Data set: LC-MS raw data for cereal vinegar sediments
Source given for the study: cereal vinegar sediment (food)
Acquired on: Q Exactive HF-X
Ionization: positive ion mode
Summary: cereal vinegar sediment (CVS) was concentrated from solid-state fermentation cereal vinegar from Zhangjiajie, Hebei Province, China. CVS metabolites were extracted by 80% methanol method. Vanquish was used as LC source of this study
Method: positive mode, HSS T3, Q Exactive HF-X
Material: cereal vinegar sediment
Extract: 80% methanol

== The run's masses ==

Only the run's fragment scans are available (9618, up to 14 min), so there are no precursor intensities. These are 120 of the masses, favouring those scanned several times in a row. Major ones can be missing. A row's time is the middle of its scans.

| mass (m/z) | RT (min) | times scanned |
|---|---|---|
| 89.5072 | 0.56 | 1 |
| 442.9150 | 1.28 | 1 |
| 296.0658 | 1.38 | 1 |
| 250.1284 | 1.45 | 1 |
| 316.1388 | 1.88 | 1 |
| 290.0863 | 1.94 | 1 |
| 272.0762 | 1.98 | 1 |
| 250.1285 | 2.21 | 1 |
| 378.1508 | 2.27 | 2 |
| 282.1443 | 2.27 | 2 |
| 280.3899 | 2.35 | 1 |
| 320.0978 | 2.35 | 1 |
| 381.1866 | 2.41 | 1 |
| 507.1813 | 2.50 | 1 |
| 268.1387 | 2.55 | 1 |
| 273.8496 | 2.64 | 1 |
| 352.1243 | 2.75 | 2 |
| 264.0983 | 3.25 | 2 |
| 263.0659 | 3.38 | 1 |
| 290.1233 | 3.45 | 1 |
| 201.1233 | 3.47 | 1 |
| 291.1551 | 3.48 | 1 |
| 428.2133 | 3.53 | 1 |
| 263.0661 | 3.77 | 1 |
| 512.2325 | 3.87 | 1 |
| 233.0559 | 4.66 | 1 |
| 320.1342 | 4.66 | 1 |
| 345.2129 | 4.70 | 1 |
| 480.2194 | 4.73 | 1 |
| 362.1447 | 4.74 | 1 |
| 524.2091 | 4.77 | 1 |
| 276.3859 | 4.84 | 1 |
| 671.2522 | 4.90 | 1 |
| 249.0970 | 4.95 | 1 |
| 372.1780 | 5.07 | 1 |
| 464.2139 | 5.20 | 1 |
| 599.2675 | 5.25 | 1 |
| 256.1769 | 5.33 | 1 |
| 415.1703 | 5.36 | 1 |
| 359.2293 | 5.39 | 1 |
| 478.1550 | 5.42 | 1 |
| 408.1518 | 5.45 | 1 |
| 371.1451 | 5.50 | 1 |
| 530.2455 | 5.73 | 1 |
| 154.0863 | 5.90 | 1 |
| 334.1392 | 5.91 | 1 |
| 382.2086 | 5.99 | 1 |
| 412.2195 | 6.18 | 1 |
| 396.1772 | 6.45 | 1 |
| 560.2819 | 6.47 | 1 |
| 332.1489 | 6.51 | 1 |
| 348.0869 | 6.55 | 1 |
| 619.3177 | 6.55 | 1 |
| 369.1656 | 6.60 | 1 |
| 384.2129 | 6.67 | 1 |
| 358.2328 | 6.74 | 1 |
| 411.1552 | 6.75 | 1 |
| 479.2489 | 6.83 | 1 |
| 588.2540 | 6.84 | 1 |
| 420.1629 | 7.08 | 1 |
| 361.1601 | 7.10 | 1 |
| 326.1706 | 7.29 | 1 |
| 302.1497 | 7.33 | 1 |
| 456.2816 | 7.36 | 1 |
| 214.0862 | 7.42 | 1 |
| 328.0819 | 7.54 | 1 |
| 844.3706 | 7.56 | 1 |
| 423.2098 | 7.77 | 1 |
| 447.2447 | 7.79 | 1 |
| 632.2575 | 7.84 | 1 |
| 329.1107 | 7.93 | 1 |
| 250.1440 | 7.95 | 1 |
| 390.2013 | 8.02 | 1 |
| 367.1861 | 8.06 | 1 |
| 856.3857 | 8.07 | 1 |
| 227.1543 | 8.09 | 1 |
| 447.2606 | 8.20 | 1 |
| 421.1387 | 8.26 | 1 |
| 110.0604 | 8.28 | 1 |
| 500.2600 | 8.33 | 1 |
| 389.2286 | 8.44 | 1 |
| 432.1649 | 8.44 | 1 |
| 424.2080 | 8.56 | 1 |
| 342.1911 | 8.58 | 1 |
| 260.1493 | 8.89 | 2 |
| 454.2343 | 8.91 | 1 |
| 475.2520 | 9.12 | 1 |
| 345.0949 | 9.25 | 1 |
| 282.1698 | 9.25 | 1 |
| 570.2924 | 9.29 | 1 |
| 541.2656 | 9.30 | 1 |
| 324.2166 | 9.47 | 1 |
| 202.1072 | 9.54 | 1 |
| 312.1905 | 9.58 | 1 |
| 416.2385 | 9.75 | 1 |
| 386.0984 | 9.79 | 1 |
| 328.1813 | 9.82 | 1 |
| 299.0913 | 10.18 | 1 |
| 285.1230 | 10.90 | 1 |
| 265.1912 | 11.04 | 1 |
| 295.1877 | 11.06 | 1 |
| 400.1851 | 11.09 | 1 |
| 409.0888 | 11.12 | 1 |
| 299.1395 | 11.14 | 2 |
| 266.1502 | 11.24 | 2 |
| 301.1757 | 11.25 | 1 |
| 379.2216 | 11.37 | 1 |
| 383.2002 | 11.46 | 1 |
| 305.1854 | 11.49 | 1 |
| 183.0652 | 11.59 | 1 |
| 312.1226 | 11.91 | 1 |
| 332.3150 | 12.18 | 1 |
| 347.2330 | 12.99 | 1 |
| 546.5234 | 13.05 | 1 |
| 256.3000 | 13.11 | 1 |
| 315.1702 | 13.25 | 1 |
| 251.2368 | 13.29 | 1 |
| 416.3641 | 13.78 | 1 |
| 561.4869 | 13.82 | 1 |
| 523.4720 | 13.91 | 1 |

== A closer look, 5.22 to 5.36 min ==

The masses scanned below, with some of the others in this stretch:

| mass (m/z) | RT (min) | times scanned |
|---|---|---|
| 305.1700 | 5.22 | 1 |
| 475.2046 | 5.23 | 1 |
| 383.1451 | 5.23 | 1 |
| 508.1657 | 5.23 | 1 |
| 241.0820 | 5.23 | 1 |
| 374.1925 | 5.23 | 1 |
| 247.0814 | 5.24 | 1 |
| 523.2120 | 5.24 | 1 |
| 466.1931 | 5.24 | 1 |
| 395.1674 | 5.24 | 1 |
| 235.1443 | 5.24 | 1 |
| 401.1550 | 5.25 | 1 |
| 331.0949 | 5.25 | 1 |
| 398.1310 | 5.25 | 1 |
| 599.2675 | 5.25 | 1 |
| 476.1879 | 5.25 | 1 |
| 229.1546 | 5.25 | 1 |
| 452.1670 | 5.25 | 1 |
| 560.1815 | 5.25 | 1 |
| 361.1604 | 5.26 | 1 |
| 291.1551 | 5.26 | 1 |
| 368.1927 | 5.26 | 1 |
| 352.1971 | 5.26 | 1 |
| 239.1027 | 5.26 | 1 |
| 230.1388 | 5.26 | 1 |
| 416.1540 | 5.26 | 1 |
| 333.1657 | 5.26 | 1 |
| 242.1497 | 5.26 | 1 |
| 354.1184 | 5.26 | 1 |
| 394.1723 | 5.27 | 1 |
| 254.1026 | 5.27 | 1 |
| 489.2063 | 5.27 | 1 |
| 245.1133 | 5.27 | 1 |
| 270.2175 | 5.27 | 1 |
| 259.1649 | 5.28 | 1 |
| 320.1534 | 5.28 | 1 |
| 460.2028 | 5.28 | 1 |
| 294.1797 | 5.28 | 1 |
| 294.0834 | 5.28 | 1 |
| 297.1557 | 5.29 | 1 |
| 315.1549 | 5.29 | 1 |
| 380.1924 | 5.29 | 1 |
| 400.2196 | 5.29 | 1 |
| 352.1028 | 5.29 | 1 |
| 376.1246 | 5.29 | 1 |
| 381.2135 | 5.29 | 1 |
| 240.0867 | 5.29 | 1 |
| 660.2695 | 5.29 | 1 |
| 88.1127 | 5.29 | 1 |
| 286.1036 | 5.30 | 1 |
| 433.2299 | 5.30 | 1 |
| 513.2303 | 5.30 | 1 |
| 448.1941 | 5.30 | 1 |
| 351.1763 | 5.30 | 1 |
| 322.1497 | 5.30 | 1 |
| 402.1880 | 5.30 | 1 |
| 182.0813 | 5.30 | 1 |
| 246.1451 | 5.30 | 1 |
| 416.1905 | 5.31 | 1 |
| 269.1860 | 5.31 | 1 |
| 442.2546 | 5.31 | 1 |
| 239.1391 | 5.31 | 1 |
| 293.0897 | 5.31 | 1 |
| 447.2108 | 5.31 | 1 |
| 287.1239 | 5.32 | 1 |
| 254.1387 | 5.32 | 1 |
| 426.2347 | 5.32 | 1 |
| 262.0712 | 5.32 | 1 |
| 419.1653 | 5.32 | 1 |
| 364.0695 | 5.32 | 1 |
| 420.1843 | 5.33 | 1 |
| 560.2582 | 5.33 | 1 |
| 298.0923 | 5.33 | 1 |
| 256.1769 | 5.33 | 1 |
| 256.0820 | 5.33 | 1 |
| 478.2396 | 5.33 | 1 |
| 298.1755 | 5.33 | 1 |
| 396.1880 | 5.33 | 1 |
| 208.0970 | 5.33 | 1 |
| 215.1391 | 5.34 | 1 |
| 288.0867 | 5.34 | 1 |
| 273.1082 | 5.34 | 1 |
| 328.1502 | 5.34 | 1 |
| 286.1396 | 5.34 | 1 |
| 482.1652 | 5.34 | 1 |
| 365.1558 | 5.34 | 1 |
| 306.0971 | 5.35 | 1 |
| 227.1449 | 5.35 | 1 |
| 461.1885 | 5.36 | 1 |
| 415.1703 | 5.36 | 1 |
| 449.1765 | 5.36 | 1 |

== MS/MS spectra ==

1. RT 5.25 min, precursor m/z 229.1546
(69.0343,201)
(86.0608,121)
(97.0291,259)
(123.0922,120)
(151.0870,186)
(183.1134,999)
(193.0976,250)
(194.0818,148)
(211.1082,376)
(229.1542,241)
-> Ion formula probably C11H21N2O3+. Possibly formed in the source.
Assigned peaks:
- m/z 69.0343 C4H5O+
- m/z 86.0608 C4H8NO+
- m/z 97.0291 C5H5O2+
- m/z 123.0922 C7H11N2+
- m/z 151.0870 C8H11N2O+
- m/z 183.1134 C9H15N2O2+ (loss of C2H6O)
- m/z 229.1542 precursor

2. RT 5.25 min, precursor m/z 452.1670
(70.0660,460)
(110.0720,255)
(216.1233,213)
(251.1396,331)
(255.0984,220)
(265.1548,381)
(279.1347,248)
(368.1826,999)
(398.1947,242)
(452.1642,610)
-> Fragments with one fitting formula: 110.0720 C5H8N3+, 70.0660 C4H8N+. Often a marker: 110.0720 (histidine immonium), 70.0660 (proline immonium); isomers are possible.

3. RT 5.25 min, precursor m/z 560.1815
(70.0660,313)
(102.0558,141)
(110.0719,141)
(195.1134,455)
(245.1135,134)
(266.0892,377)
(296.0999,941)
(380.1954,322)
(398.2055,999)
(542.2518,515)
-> Fragments with one fitting formula: 110.0719 C5H8N3+, 102.0558 C4H8NO2+, 70.0660 C4H8N+. Often a marker: 70.0660 (proline immonium); isomers are possible.

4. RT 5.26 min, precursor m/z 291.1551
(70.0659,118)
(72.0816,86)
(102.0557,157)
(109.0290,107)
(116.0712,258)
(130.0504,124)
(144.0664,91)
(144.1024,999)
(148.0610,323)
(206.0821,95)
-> Ion formula probably C12H23N2O6+.
Assigned peaks:
- m/z 70.0659 C4H8N+
- m/z 72.0816 C4H10N+
- m/z 102.0557 C4H8NO2+
- m/z 109.0290 C6H5O2+
- m/z 116.0712 C5H10NO2+
- m/z 130.0504 C5H8NO3+
- m/z 144.0664 C6H10NO3+
- m/z 144.1024 C7H14NO2+
- m/z 148.0610 C5H10NO4+
- m/z 206.0821 C11H12NO3+

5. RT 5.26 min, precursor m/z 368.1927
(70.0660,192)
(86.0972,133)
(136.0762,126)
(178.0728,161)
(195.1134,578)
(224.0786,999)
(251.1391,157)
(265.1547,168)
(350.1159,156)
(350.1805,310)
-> Fragments with one fitting formula: 136.0762 C8H10NO+, 86.0972 C5H12N+, 70.0660 C4H8N+. Often a marker: 70.0660 (proline immonium); isomers are possible.

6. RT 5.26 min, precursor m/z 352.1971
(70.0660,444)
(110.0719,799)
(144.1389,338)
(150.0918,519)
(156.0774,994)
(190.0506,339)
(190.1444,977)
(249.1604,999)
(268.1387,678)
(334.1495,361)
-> Ion formula probably C15H30NO8+. This ion alone may not settle the call.

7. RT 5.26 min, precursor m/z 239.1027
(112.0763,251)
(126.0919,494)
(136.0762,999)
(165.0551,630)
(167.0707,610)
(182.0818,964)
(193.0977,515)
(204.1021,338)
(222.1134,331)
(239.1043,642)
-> [M+H]+ of C11H14N2O4; probably Gly-Tyr, NCC(=O)NC(Cc1ccc(O)cc1)C(=O)O or a near isomer. Class: Carboxylic acids and derivatives.
Assigned peaks:
- m/z 112.0763 C6H10NO+
- m/z 126.0919 C7H12NO+
- m/z 136.0762 C8H10NO+
- m/z 165.0551 C9H9O3+ (loss of C2H6N2O)
- m/z 167.0707 C9H11O3+ (loss of C2H4N2O)
- m/z 182.0818 C9H12NO3+ (loss of C2H3NO)
- m/z 193.0977 C10H13N2O2+ (loss of CH2O2)
- m/z 239.1043 precursor

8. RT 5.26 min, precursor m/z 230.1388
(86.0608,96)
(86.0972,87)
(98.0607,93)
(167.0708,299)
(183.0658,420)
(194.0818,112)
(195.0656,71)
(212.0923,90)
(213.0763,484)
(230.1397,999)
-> The ion is C11H20NO4+. A better scan would help confirm this.

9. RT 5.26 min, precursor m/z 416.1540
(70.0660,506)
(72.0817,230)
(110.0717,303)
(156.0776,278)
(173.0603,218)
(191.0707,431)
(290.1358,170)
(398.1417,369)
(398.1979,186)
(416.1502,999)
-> Fragments with one fitting formula: 156.0776 C6H10N3O2+, 110.0717 C5H8N3+, 72.0817 C4H10N+, 70.0660 C4H8N+. Often a marker: 110.0717 (histidine immonium), 70.0660 (proline immonium); isomers are possible.

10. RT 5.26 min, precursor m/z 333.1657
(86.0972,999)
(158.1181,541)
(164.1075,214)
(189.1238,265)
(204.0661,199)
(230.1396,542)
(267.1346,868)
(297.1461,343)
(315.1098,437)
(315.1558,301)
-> The ion is C14H25N2O7+. Class: Carboxylic acids and derivatives.
Assigned peaks:
- m/z 86.0972 C5H12N+
- m/z 158.1181 C8H16NO2+
- m/z 164.1075 C10H14NO+
- m/z 189.1238 C8H17N2O3+
- m/z 204.0661 C11H10NO3+
- m/z 230.1396 C11H20NO4+
- m/z 267.1346 C13H19N2O4+
- m/z 297.1461 C14H21N2O5+ (loss of 2 H2O)
- m/z 315.1558 C14H23N2O6+ (loss of H2O)

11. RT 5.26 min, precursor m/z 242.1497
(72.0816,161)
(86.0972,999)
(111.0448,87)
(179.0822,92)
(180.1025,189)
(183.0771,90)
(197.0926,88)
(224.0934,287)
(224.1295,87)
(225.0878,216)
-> Fragments with one fitting formula: 111.0448 C6H7O2+, 86.0972 C5H12N+, 72.0816 C4H10N+. Often a marker: 86.0972 (leucine or isoleucine immonium); isomers are possible. Ranked ion formulas (unconfirmed): C11H20N3O3+ 0.34.

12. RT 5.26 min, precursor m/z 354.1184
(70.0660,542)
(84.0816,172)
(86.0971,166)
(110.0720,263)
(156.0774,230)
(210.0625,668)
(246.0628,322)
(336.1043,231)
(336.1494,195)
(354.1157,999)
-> Fragments with one fitting formula: 156.0774 C6H10N3O2+, 110.0720 C5H8N3+, 86.0971 C5H12N+, 84.0816 C5H10N+, 70.0660 C4H8N+. Often a marker: 110.0720 (histidine immonium), 86.0971 (leucine or isoleucine immonium), 84.0816 (lysine or pipecolate immonium); isomers are possible.

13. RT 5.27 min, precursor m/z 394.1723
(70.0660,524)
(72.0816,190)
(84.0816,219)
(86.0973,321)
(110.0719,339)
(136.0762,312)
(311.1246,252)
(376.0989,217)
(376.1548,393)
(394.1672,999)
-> Precursor loses C12H20O10 to 70.0660. Fragments with one fitting formula: 136.0762 C8H10NO+, 110.0719 C5H8N3+, 86.0973 C5H12N+, 84.0816 C5H10N+, 72.0816 C4H10N+, 70.0660 C4H8N+. Often a marker: 136.0762 (tyrosine immonium), 110.0719 (histidine immonium), 86.0973 (leucine or isoleucine immonium); isomers are possible.

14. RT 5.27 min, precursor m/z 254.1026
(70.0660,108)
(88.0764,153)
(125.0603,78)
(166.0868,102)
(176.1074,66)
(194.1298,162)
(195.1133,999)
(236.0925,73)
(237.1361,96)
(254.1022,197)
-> The ion is C12H16NO5+. A better scan would help confirm this.

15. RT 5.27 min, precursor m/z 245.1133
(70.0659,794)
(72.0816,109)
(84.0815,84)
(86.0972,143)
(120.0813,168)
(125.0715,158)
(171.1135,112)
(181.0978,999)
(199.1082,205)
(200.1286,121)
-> The ion is C10H17N2O5+. Class: Carboxylic acids and derivatives.
Assigned peaks:
- m/z 70.0659 C4H8N+
- m/z 72.0816 C4H10N+
- m/z 84.0815 C5H10N+
- m/z 86.0972 C5H12N+
- m/z 120.0813 C8H10N+
- m/z 125.0715 C6H9N2O+
- m/z 171.1135 C8H15N2O2+ (loss of C2H2O3)
- m/z 181.0978 C9H13N2O2+ (loss of CH2O2 + H2O)
- m/z 199.1082 C9H15N2O3+ (loss of CH2O2)

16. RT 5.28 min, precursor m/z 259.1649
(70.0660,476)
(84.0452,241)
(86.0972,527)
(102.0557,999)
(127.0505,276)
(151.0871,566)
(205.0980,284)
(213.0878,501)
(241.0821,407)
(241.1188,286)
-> Ion C12H23N2O4+, likely [M+H]+ of C12H22N2O4; structure open. Class: Carboxylic acids and derivatives.
Ranked candidates for C12H22N2O4 [M+H]+:
- N6-Cyclopentyloxycarbon-yl-lysine (Cyc), NC(CCCCNC(=O)OC1CCCC1)C(=O)O, p=18%
- something else, p=82%
Assigned peaks:
- m/z 70.0660 C4H8N+
- m/z 84.0452 C4H6NO+
- m/z 86.0972 C5H12N+
- m/z 102.0557 C4H8NO2+
- m/z 127.0505 C5H7N2O2+

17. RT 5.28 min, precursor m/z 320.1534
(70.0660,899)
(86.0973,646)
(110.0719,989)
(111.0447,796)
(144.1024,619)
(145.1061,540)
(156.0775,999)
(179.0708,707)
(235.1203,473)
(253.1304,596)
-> Fragments with one fitting formula: 144.1024 C7H14NO2+, 111.0447 C6H7O2+, 110.0719 C5H8N3+, 86.0973 C5H12N+, 70.0660 C4H8N+. Often a marker: 110.0719 (histidine immonium), 86.0973 (leucine or isoleucine immonium), 70.0660 (proline immonium); isomers are possible.

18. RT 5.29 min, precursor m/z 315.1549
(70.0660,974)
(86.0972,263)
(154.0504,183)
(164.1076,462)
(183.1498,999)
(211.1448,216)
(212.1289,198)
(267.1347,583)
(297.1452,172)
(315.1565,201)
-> The ion is C14H23N2O6+.
Assigned peaks:
- m/z 70.0660 C4H8N+
- m/z 86.0972 C5H12N+
- m/z 154.0504 C7H8NO3+
- m/z 164.1076 C10H14NO+
- m/z 183.1498 C10H19N2O+
- m/z 211.1448 C11H19N2O2+
- m/z 212.1289 C11H18NO3+
- m/z 267.1347 C13H19N2O4+ (loss of CH4O2)
- m/z 297.1452 C14H21N2O5+ (loss of H2O)
- m/z 315.1565 precursor

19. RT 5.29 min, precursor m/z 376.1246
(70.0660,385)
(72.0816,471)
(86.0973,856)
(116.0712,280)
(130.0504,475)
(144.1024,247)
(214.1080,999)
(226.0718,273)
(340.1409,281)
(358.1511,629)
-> Fragments with one fitting formula: 144.1024 C7H14NO2+, 130.0504 C5H8NO3+, 116.0712 C5H10NO2+, 86.0973 C5H12N+, 72.0816 C4H10N+, 70.0660 C4H8N+. Often a marker: 86.0973 (leucine or isoleucine immonium), 70.0660 (proline immonium); isomers are possible.

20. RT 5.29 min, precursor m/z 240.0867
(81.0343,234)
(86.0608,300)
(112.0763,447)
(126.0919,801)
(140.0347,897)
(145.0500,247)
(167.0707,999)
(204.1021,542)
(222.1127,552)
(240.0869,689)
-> Ion C11H14NO5+, likely [M+H]+ of C11H13NO5; structure open.
Assigned peaks:
- m/z 81.0343 C5H5O+
- m/z 86.0608 C4H8NO+
- m/z 112.0763 C6H10NO+
- m/z 126.0919 C7H12NO+
- m/z 140.0347 C6H6NO3+
- m/z 145.0500 C6H9O4+ (loss of C5H5NO)
- m/z 167.0707 C9H11O3+ (loss of C2H3NO2)
- m/z 240.0869 precursor

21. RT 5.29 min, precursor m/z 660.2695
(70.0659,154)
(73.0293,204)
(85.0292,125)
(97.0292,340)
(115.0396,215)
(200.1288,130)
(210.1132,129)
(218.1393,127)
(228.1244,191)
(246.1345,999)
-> Fragments with one fitting formula: 115.0396 C5H7O3+, 97.0292 C5H5O2+, 85.0292 C4H5O2+, 73.0293 C3H5O2+, 70.0659 C4H8N+. Often a marker: 70.0659 (proline immonium); isomers are possible.

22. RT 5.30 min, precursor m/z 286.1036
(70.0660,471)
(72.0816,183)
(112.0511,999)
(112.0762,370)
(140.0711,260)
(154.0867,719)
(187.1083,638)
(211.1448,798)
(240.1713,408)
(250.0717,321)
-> Fragments with one fitting formula: 154.0867 C8H12NO2+, 140.0711 C7H10NO2+, 112.0762 C6H10NO+, 112.0511 C4H6N3O+, 72.0816 C4H10N+, 70.0660 C4H8N+. Often a marker: 70.0660 (proline immonium); isomers are possible.

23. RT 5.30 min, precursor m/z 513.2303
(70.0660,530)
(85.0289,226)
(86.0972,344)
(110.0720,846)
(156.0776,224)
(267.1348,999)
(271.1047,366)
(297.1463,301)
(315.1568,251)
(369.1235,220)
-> Fragments with one fitting formula: 156.0776 C6H10N3O2+, 110.0720 C5H8N3+, 86.0972 C5H12N+, 85.0289 C4H5O2+, 70.0660 C4H8N+. Often a marker: 110.0720 (histidine immonium), 86.0972 (leucine or isoleucine immonium), 70.0660 (proline immonium); isomers are possible. Ranked ion formulas (unconfirmed): C21H33N6O9+ 0.09.

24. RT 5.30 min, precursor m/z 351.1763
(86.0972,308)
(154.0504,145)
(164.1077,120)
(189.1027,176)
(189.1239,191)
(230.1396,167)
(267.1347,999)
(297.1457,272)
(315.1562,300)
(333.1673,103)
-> Ion C14H27N2O8+, likely [M+H]+ of C14H26N2O8; structure open. Class: Carboxylic acids and derivatives.
Ranked candidates for C14H26N2O8 [M+H]+:
- CC(C)CC(NCC(=O)C(O)C(O)C(O)CO)C(=O)NCC(=O)O (in silico), p=10%
- CC(C)CC(NC(C=O)C(O)C(O)C(O)CO)C(=O)NCC(=O)O (in silico), p=3%
- something else, p=87%
Assigned peaks:
- m/z 86.0972 C5H12N+
- m/z 154.0504 C7H8NO3+
- m/z 164.1077 C10H14NO+
- m/z 189.1027 C11H13N2O+
- m/z 189.1239 C8H17N2O3+
- m/z 230.1396 C11H20NO4+
- m/z 267.1347 C13H19N2O4+
- m/z 297.1457 C14H21N2O5+ (loss of 3 H2O)
- m/z 315.1562 C14H23N2O6+ (loss of 2 H2O)
- m/z 333.1673 C14H25N2O7+ (loss of H2O)

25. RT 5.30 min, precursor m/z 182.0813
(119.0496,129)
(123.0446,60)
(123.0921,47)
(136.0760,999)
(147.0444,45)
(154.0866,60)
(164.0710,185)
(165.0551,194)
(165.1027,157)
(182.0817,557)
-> Level 3: C9H11NO3 | [M+H]+ | Tyrosine or isomer | NC(Cc1ccc(O)cc1)C(=O)O The spectrum does not separate it from o-Tyrosine (NC(Cc1ccccc1O)C(=O)O). Compound class: Carboxylic acids and derivatives.
Assigned peaks:
- m/z 119.0496 C8H7O+ (loss of CH5NO2)
- m/z 123.0446 C7H7O2+ (loss of C2H5NO)
- m/z 136.0760 C8H10NO+ (loss of CH2O2)
- m/z 147.0444 C9H7O2+ (loss of H2O + NH3)
- m/z 165.0551 C9H9O3+ (loss of NH3)
- m/z 182.0817 precursor

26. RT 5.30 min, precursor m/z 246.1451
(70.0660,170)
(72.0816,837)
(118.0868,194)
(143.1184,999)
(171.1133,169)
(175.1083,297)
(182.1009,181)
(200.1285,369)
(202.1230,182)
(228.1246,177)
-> Ion C10H20N3O4+, likely [M+H]+ of C10H19N3O4; structure open.
Assigned peaks:
- m/z 70.0660 C4H8N+
- m/z 72.0816 C4H10N+
- m/z 118.0868 C5H12NO2+
- m/z 143.1184 C7H15N2O+
- m/z 171.1133 C8H15N2O2+ (loss of C2H5NO2)
- m/z 175.1083 C7H15N2O3+ (loss of C3H5NO)

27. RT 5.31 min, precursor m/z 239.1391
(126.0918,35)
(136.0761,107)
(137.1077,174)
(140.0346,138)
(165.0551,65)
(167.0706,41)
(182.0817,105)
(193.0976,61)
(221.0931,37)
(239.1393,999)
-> The ion is C12H19N2O3+.
Ranked candidates for C12H18N2O3 [M+H]+:
- NCCCNC(Cc1ccc(O)cc1)C(=O)O, p=15%
- something else, p=85%
Assigned peaks:
- m/z 126.0918 C7H12NO+
- m/z 136.0761 C8H10NO+
- m/z 137.1077 C8H13N2+
- m/z 140.0346 C6H6NO3+ (loss of C6H13N)
- m/z 165.0551 C9H9O3+ (loss of C3H10N2)
- m/z 167.0706 C9H11O3+ (loss of C3H8N2)
- m/z 182.0817 C9H12NO3+ (loss of C3H7N)
- m/z 193.0976 C10H13N2O2+ (loss of C2H6O)
- m/z 239.1393 precursor

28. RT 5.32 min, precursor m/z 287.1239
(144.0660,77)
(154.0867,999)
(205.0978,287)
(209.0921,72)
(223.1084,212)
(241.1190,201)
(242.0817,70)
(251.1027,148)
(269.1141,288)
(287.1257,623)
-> The ion is C12H19N2O6+.
Assigned peaks:
- m/z 144.0660 C6H10NO3+
- m/z 154.0867 C8H12NO2+
- m/z 205.0978 C11H13N2O2+
- m/z 209.0921 C10H13N2O3+ (loss of C2H6O3)
- m/z 223.1084 C11H15N2O3+ (loss of CH2O2 + H2O)
- m/z 241.1190 C11H17N2O4+ (loss of CH2O2)
- m/z 269.1141 C12H17N2O5+ (loss of H2O)
- m/z 287.1257 precursor

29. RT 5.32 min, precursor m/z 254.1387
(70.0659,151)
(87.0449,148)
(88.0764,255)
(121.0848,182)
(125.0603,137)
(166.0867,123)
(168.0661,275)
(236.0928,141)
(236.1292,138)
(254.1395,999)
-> The ion is C13H20NO4+.
Assigned peaks:
- m/z 70.0659 C4H8N+
- m/z 87.0449 C4H7O2+
- m/z 88.0764 C4H10NO+
- m/z 125.0603 C7H9O2+
- m/z 166.0867 C9H12NO2+ (loss of C4H8O2)
- m/z 168.0661 C8H10NO3+ (loss of C5H10O)
- m/z 236.1292 C13H18NO3+ (loss of H2O)
- m/z 254.1395 precursor

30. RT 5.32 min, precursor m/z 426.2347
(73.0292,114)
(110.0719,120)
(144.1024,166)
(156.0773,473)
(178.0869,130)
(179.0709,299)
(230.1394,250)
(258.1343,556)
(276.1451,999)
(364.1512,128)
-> Fragments with one fitting formula: 156.0773 C6H10N3O2+, 144.1024 C7H14NO2+, 110.0719 C5H8N3+, 73.0292 C3H5O2+. Ranked ion formulas (unconfirmed): C19H32N5O6+ 0.19.

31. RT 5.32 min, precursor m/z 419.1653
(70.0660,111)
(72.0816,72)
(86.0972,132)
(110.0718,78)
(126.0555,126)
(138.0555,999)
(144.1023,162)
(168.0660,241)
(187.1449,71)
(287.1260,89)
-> The ion is C17H27N2O10+. This ion alone may not settle the call.
Assigned peaks:
- m/z 70.0660 C4H8N+
- m/z 72.0816 C4H10N+
- m/z 86.0972 C5H12N+
- m/z 126.0555 C6H8NO2+
- m/z 138.0555 C7H8NO2+
- m/z 144.1023 C7H14NO2+
- m/z 168.0660 C8H10NO3+
- m/z 187.1449 C9H19N2O2+
- m/z 287.1260 C12H19N2O6+

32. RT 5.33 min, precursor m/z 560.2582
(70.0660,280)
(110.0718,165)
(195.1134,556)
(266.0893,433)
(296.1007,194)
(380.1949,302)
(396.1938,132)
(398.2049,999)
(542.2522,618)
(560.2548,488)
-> Fragments with one fitting formula: 110.0718 C5H8N3+, 70.0660 C4H8N+. Often a marker: 110.0718 (histidine immonium), 70.0660 (proline immonium); isomers are possible.

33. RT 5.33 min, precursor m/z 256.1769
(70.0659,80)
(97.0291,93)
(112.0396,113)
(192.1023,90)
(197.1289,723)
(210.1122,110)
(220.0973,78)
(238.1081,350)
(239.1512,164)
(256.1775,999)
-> Ion C11H22N5O2+, likely [M+H]+ of C11H21N5O2; structure open. Class: Carboxylic acids and derivatives.
Assigned peaks:
- m/z 70.0659 C4H8N+
- m/z 97.0291 C5H5O2+
- m/z 112.0396 C5H6NO2+
- m/z 192.1023 C9H12N4O+•
- m/z 197.1289 C10H17N2O2+ (loss of CH5N3)
- m/z 210.1122 C9H14N4O2+•
- m/z 239.1512 C11H19N4O2+ (loss of NH3)
- m/z 256.1775 precursor

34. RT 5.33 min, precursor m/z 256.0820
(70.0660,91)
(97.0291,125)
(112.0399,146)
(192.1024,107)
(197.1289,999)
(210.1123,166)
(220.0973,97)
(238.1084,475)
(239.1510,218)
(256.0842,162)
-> The ion is C11H14NO6+. A better scan would help confirm this.

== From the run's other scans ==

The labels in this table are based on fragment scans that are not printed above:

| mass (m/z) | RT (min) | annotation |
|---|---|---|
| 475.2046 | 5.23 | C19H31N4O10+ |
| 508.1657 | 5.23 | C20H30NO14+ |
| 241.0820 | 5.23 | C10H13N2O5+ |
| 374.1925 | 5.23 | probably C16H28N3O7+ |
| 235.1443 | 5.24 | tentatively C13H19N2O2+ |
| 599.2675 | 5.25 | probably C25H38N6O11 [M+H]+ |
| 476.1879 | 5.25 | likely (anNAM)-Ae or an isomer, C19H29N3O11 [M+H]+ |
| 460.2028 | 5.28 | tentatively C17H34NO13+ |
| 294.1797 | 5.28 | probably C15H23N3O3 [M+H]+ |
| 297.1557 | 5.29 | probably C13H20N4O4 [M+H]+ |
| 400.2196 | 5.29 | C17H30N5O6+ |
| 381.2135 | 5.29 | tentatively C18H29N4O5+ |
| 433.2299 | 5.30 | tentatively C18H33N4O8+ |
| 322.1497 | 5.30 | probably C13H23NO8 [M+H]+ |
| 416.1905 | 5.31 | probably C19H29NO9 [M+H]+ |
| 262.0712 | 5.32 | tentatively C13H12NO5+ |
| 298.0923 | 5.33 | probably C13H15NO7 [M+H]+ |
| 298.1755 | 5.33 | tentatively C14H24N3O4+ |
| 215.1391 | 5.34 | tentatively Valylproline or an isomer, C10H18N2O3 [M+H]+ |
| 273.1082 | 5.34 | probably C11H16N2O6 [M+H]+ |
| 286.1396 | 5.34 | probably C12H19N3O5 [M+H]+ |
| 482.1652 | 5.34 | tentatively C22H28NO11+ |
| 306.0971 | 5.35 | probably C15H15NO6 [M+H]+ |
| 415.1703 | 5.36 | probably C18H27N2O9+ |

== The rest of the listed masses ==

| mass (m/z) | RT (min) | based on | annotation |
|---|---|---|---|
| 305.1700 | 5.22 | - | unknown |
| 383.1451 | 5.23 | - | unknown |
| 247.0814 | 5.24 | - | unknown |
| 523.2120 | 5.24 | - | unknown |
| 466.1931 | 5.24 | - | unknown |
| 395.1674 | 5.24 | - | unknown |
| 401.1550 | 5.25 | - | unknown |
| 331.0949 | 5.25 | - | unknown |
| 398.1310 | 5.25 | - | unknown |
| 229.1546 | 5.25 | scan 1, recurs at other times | tentatively C11H21N2O3+ (perhaps background, or a peak's tail) |
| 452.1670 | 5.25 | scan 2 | unknown |
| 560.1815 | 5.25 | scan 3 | unknown |
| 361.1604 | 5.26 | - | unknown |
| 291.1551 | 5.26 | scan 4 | tentatively C12H23N2O6+ |
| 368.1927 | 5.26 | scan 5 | unknown |
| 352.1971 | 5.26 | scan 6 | tentatively C15H30NO8+ |
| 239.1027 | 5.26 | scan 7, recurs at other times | likely Gly-Tyr or an isomer, C11H14N2O4 [M+H]+ (perhaps background, or a peak's tail) |
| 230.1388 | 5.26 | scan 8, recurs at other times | probably C11H20NO4+ (perhaps background, or a peak's tail) |
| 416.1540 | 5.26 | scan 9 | unknown |
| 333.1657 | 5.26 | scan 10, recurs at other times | C14H25N2O7+ (perhaps background, or a peak's tail) |
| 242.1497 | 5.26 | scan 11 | unknown |
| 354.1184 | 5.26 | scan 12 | unknown |
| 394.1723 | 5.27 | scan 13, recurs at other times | unknown (perhaps background, or a peak's tail) |
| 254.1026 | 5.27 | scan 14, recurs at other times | probably C12H16NO5+ (perhaps background, or a peak's tail) |
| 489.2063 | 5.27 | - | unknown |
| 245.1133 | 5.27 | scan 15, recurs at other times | C10H17N2O5+ (perhaps background, or a peak's tail) |
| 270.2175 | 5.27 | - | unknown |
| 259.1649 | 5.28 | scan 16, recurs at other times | probably C12H22N2O4 [M+H]+ (perhaps background, or a peak's tail) |
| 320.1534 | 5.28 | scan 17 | unknown |
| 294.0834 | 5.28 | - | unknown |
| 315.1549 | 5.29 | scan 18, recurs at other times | C14H23N2O6+ (perhaps background, or a peak's tail) |
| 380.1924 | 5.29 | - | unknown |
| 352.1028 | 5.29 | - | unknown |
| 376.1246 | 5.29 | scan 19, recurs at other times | unknown (perhaps background, or a peak's tail) |
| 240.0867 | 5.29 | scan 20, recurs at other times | probably C11H13NO5 [M+H]+ (perhaps background, or a peak's tail) |
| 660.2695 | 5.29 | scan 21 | unknown |
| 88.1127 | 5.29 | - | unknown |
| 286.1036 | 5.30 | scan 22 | unknown |
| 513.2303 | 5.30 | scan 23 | unknown |
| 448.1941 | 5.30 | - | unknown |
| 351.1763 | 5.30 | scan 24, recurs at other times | probably C14H26N2O8 [M+H]+ (perhaps background, or a peak's tail) |
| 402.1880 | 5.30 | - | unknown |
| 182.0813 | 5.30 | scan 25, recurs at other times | tentatively Tyrosine or an isomer, C9H11NO3 [M+H]+ (perhaps background, or a peak's tail) |
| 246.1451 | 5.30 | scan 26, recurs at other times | probably C10H19N3O4 [M+H]+ (perhaps background, or a peak's tail) |
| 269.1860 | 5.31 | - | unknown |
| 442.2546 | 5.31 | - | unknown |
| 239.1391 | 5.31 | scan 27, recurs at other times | C12H19N2O3+ (perhaps background, or a peak's tail) |
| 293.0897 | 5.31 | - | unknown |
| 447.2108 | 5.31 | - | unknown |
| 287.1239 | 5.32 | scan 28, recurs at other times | C12H19N2O6+ (perhaps background, or a peak's tail) |
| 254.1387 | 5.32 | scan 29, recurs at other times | C13H20NO4+ (perhaps background, or a peak's tail) |
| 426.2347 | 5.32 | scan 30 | unknown |
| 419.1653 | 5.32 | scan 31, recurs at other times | probably C17H27N2O10+ (perhaps background, or a peak's tail) |
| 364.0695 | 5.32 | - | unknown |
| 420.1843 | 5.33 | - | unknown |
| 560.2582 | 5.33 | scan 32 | unknown |
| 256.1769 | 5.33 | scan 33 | probably C11H21N5O2 [M+H]+ |
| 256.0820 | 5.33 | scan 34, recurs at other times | probably C11H14NO6+ (perhaps background, or a peak's tail) |
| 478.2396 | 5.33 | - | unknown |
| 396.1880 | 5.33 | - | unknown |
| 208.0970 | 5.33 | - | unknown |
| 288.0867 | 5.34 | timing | probably [M+H-H2O]+ of the molecule that gives 306.0971 (C15H15NO6) |
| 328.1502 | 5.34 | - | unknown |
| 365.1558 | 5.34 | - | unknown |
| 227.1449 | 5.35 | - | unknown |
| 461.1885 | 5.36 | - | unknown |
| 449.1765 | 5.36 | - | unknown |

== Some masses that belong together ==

- At 5.35 min, 2 masses probably come from one molecule, C15H15NO6: 306.0971 [M+H]+ and 288.0867 [M+H-H2O]+.